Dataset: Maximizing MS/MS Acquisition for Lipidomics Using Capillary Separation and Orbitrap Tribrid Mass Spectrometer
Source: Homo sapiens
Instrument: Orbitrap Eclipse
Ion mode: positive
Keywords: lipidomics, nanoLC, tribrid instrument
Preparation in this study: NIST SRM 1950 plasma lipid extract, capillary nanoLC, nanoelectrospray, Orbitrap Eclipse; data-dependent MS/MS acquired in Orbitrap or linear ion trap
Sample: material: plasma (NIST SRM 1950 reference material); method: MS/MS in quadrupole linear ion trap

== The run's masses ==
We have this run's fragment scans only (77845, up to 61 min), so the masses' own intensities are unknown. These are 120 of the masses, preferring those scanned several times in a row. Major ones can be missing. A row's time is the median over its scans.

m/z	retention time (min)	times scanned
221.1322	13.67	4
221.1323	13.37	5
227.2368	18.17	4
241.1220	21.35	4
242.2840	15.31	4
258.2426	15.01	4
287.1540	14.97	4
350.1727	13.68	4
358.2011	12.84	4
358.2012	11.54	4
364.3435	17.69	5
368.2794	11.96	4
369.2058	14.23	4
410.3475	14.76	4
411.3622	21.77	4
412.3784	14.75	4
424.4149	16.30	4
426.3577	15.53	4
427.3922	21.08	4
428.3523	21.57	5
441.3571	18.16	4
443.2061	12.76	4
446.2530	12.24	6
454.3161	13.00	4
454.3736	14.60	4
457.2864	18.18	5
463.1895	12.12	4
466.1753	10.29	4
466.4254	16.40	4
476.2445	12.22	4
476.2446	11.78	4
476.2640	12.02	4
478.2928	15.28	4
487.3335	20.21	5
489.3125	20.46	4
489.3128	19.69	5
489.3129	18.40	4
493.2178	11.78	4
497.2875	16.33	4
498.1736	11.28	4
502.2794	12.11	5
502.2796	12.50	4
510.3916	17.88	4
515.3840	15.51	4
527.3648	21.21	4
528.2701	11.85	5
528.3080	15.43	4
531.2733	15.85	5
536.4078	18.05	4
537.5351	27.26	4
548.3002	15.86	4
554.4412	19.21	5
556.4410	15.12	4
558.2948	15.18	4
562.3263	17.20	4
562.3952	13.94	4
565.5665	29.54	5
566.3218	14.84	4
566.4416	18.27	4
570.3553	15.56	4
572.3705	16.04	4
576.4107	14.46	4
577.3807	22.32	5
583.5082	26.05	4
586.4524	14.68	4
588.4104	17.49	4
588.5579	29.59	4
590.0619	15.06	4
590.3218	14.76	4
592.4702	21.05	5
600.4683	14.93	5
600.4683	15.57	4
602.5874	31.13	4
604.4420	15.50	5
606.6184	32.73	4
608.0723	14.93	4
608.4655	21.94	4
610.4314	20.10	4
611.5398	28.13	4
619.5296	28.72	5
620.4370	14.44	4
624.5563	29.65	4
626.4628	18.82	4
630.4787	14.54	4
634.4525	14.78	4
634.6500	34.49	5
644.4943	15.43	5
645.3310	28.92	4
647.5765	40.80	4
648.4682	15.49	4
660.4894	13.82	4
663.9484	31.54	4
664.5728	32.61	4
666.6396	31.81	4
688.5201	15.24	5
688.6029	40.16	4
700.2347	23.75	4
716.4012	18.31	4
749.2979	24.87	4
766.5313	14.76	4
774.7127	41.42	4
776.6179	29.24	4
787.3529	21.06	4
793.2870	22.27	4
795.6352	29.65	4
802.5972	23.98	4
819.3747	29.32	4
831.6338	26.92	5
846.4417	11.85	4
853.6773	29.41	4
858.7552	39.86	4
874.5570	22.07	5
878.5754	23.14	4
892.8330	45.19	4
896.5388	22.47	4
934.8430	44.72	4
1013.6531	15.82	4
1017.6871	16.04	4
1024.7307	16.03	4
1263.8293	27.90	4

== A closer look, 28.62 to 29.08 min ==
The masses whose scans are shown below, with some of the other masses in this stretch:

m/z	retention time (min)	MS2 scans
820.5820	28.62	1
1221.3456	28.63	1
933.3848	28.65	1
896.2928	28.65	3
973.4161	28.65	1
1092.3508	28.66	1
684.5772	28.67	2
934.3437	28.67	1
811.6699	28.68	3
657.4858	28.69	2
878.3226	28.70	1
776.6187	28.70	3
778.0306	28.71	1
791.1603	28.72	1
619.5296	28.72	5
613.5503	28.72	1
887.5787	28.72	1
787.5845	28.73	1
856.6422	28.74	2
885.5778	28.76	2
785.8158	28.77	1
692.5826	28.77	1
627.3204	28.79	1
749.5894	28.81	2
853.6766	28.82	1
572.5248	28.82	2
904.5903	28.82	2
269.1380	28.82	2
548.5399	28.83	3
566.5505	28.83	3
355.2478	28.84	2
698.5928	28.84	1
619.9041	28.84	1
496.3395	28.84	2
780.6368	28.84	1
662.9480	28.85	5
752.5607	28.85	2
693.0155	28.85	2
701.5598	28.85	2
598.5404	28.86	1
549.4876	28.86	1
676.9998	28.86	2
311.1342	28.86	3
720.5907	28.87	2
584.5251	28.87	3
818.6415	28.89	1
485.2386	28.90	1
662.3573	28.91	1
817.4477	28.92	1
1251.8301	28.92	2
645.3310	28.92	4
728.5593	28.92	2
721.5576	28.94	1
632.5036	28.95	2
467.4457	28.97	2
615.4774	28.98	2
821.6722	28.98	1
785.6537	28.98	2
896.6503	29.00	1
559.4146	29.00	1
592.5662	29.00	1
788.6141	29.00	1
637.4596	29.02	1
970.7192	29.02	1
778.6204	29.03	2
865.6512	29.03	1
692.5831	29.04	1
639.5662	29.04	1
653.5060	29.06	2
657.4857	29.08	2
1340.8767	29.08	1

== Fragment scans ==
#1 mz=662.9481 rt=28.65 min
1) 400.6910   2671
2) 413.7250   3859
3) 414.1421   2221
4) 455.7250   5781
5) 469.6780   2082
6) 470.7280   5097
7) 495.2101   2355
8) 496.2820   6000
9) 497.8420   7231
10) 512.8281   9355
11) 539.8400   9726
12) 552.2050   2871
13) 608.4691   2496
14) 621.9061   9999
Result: Likely inorganic or metal-containing ion.

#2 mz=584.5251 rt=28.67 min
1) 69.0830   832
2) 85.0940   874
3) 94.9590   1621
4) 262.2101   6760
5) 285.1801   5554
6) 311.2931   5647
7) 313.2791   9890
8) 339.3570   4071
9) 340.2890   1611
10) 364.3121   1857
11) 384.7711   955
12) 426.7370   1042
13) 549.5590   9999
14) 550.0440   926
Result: Best ion formula, uncertain: C35H70NO5+.

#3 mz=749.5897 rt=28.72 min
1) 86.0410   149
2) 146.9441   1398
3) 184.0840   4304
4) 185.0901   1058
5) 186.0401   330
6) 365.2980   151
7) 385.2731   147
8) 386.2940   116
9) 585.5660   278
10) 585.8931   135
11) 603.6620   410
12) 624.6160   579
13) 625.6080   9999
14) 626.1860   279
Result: Best ion formula, uncertain: C41H83NO8P+. The selected precursor is its M+1 isotope peak.

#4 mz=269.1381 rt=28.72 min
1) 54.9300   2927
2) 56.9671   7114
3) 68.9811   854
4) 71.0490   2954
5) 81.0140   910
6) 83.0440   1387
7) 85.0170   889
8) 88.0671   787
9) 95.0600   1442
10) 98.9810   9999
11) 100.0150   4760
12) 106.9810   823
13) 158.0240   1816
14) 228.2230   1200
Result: No confident match or formula.

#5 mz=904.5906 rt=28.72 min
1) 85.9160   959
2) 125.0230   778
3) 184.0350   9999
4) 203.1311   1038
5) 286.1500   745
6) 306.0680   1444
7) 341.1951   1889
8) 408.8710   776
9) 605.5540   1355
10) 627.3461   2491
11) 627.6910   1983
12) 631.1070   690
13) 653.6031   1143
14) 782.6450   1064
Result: Best ion formula, uncertain: C47H87NO13P+. This scan alone may not settle the call.

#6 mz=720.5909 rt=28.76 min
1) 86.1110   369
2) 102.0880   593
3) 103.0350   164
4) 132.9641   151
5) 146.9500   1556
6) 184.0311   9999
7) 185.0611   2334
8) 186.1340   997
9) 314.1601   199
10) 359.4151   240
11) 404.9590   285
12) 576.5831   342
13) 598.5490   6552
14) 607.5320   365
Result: Ion formula C40H83NO7P+; adduct and structure open. This scan alone may not settle the call.

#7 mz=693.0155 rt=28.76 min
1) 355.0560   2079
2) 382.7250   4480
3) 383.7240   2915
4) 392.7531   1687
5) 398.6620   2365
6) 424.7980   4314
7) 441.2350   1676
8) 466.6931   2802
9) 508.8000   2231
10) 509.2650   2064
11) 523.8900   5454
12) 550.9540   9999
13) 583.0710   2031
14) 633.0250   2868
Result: Likely inorganic or metal-containing ion.

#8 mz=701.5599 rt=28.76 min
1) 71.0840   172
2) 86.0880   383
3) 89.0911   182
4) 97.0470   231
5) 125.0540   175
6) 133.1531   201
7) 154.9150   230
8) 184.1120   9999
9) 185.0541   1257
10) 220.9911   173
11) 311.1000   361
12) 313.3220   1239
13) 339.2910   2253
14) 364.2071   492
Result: A weak lead: SM 34:2;O2, C39H77N2O6P, [M+H]+. This scan alone may not settle the call.
Annotated peaks: 184.1120 C13H14N+

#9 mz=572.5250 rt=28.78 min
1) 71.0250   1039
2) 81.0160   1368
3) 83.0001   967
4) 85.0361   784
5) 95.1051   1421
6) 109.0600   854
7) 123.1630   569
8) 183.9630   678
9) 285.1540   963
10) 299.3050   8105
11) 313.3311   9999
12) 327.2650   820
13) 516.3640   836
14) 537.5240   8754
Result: Best ion formula, uncertain: C34H70NO5+. This scan alone may not settle the call. Some main peaks are unassigned, so the spectrum may be mixed.

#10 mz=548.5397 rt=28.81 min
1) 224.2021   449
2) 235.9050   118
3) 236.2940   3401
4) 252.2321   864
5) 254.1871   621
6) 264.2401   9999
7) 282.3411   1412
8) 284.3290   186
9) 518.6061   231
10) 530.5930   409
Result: Ion formula C36H70NO2+; adduct and structure open. This scan alone may not settle the call. Some main peaks are unassigned, so the spectrum may be mixed.

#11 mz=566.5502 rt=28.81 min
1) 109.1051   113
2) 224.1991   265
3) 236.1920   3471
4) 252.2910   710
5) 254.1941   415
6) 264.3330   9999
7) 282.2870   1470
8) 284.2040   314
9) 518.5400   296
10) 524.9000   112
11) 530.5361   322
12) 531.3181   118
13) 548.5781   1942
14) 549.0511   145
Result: Best ion formula, uncertain: C36H72NO3+. Some main peaks are unassigned, so the spectrum may be mixed.

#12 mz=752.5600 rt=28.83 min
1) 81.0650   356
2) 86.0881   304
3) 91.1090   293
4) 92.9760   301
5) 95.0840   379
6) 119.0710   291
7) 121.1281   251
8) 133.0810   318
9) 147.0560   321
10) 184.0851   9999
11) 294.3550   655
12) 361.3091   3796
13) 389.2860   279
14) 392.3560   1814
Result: Best ion formula, uncertain: C43H79NO7P+. Likely class: Glycerophospholipids.
Annotated peaks: 361.3091 C24H41O2+

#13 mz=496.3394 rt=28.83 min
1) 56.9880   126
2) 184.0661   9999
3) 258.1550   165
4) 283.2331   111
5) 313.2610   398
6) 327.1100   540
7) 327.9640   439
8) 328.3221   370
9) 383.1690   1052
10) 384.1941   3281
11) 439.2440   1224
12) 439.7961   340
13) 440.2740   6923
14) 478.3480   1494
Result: Best ion formula, uncertain: C24H51NO7P+. This scan alone may not settle the call.

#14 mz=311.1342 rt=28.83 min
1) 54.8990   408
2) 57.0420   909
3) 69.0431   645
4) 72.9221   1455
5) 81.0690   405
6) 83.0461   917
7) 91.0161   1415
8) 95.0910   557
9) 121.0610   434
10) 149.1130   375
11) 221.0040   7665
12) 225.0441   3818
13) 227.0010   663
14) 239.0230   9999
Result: Likely siloxane background ion. This scan alone may not settle the call.

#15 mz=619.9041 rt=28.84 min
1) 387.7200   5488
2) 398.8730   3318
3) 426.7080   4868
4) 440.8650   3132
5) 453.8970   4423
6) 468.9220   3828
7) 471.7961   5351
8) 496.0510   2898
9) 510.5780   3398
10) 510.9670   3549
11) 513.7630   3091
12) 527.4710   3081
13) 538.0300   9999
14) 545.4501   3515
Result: Likely inorganic or metal-containing ion.

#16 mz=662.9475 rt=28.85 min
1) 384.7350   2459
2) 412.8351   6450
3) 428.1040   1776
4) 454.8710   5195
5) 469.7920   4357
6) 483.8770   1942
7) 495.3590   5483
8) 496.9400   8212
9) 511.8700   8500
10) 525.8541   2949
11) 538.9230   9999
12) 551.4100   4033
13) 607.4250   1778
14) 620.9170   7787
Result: Likely inorganic or metal-containing ion.

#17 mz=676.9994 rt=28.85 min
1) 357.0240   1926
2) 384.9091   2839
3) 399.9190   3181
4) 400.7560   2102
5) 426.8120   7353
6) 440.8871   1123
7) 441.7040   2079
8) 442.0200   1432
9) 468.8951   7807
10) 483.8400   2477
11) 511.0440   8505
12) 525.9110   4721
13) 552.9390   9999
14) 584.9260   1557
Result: Likely inorganic or metal-containing ion.

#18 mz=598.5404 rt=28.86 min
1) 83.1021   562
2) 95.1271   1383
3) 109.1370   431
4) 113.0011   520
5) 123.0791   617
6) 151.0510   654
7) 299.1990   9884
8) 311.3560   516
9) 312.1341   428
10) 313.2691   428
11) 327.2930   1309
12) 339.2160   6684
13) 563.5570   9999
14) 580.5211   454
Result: Best ion formula, uncertain: C36H72NO5+.

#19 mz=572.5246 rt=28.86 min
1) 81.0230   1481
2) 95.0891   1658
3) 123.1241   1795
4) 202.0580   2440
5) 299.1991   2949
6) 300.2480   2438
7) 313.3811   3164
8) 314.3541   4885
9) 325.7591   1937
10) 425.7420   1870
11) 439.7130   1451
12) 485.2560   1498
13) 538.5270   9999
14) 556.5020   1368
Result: Best ion formula, uncertain: C34H70NO5+. This scan alone may not settle the call. Some main peaks are unassigned, so the spectrum may be mixed.

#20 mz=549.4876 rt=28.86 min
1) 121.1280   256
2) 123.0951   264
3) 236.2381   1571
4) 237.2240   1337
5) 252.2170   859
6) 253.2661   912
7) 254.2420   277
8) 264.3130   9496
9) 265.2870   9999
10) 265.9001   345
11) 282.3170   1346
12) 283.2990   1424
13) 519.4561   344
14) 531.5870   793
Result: Best ion formula, uncertain: C35H65O4+.

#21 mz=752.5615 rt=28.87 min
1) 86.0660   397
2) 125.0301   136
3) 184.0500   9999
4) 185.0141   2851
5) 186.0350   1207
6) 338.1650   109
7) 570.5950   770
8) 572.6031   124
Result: Best ion formula, uncertain: C43H79NO7P+. This scan alone may not settle the call.

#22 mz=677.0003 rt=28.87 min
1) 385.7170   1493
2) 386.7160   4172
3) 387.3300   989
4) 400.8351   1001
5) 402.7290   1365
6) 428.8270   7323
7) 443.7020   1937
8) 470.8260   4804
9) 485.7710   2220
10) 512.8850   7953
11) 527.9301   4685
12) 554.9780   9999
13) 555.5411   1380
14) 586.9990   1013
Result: Likely inorganic or metal-containing ion.

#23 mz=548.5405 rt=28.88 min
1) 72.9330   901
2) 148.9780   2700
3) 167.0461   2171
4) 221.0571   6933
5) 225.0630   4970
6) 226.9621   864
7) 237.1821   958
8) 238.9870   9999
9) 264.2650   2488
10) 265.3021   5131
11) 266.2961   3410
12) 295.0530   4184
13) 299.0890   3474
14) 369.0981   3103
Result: Ion formula C36H70NO2+; adduct and structure open. This scan alone may not settle the call. Some main peaks are unassigned, so the spectrum may be mixed.

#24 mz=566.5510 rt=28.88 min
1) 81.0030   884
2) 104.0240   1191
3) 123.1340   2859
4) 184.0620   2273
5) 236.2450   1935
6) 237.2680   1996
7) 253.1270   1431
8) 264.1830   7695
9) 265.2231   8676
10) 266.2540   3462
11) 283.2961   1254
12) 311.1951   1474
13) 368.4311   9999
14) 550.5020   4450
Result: Best ion formula, uncertain: C36H72NO3+. This scan alone may not settle the call. Some main peaks are unassigned, so the spectrum may be mixed.

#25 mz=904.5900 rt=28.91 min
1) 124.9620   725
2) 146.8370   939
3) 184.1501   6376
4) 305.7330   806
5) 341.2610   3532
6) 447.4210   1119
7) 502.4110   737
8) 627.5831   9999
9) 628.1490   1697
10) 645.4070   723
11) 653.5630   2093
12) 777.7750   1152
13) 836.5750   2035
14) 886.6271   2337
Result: Best ion formula, uncertain: C47H87NO13P+. This scan alone may not settle the call.

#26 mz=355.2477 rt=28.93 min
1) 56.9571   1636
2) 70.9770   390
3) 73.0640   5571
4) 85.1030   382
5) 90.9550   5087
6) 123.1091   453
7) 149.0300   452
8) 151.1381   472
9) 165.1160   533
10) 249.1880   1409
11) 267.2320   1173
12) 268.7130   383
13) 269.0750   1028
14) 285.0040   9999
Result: Best ion formula, uncertain: C20H35O5+. This ion alone may not settle the call. Some main peaks are unassigned, so the spectrum may be mixed.

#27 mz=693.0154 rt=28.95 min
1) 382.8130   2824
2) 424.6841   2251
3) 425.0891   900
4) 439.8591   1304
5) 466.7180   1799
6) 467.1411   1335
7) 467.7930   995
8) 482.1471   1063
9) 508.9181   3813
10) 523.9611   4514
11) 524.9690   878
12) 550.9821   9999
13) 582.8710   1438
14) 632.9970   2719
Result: Likely inorganic or metal-containing ion.

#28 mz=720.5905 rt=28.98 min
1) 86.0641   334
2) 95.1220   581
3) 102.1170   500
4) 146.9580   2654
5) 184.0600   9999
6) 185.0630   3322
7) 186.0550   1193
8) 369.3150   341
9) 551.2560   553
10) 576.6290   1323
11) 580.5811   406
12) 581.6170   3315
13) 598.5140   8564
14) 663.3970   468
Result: Best ion formula, uncertain: C40H83NO7P+. This scan alone may not settle the call.

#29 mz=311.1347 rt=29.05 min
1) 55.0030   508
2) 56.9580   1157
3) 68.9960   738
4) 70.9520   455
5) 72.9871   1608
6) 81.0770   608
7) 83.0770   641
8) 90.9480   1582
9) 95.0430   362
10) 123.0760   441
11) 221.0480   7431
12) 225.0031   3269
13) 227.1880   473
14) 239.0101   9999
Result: Likely siloxane background ion. This scan alone may not settle the call.

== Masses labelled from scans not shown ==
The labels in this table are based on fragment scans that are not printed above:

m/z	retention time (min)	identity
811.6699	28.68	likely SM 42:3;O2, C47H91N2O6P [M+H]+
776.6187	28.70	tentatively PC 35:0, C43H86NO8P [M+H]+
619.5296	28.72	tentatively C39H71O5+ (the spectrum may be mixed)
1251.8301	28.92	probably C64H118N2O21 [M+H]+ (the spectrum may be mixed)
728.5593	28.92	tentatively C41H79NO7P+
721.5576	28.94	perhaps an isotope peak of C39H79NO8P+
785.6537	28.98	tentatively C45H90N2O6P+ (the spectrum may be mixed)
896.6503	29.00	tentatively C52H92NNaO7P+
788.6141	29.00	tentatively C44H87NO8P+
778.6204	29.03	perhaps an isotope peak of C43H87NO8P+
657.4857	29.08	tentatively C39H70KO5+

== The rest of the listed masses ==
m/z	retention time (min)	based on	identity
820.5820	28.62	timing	probably [M+2Na-H]+ of the molecule that gives 776.6187 (tentatively PC 35:0)
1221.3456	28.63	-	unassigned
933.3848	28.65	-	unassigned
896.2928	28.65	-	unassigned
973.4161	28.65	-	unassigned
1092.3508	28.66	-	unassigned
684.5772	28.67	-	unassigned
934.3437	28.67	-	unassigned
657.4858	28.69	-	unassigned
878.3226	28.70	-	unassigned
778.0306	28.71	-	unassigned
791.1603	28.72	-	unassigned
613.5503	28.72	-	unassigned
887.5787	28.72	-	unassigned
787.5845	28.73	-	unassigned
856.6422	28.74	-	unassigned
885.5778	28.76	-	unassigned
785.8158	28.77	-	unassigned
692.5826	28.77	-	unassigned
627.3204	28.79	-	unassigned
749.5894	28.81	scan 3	perhaps an isotope peak of C41H83NO8P+
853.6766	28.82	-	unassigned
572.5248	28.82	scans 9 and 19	tentatively C34H70NO5+ (the spectrum may be mixed)
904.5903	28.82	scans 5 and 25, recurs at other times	tentatively C47H87NO13P+ (perhaps background, or a peak's tail)
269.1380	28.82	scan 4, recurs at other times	unassigned (perhaps background, or a peak's tail)
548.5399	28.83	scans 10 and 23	probably C36H70NO2+ (the spectrum may be mixed)
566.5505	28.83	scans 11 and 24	tentatively C36H72NO3+ (the spectrum may be mixed)
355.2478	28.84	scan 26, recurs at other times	tentatively C20H35O5+ (the spectrum may be mixed) (perhaps background, or a peak's tail)
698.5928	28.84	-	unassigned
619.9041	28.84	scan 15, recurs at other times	probably an inorganic or metal-containing ion (perhaps background, or a peak's tail)
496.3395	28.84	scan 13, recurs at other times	tentatively C24H51NO7P+ (perhaps background, or a peak's tail)
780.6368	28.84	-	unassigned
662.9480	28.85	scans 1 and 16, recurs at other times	probably an inorganic or metal-containing ion (perhaps background, or a peak's tail)
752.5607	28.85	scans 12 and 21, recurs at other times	tentatively C43H79NO7P+ (perhaps background, or a peak's tail)
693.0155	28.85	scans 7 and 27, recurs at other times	probably an inorganic or metal-containing ion (perhaps background, or a peak's tail)
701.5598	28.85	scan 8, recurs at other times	tentatively SM 34:2;O2, C39H77N2O6P [M+H]+ (perhaps background, or a peak's tail)
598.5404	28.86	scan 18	tentatively C36H72NO5+
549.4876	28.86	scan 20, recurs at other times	tentatively C35H65O4+ (perhaps background, or a peak's tail)
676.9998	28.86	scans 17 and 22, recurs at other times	probably an inorganic or metal-containing ion (perhaps background, or a peak's tail)
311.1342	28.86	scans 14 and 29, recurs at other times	probably a siloxane background ion (perhaps background, or a peak's tail)
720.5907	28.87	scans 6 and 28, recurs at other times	probably C40H83NO7P+ (perhaps background, or a peak's tail)
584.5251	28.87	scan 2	tentatively C35H70NO5+
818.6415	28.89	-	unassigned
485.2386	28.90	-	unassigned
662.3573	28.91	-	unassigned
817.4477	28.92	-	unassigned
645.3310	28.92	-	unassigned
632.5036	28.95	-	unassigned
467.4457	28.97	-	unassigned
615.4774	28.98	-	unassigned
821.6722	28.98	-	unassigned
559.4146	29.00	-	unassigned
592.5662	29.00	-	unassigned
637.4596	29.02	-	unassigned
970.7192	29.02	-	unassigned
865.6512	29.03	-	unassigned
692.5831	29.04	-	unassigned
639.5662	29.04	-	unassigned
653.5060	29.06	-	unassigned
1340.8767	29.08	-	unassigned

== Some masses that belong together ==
- At 28.70 min, 2 masses probably come from one molecule, tentatively PC 35:0 (C43H86NO8P): 776.6187 [M+H]+ and 820.5820 [M+2Na-H]+.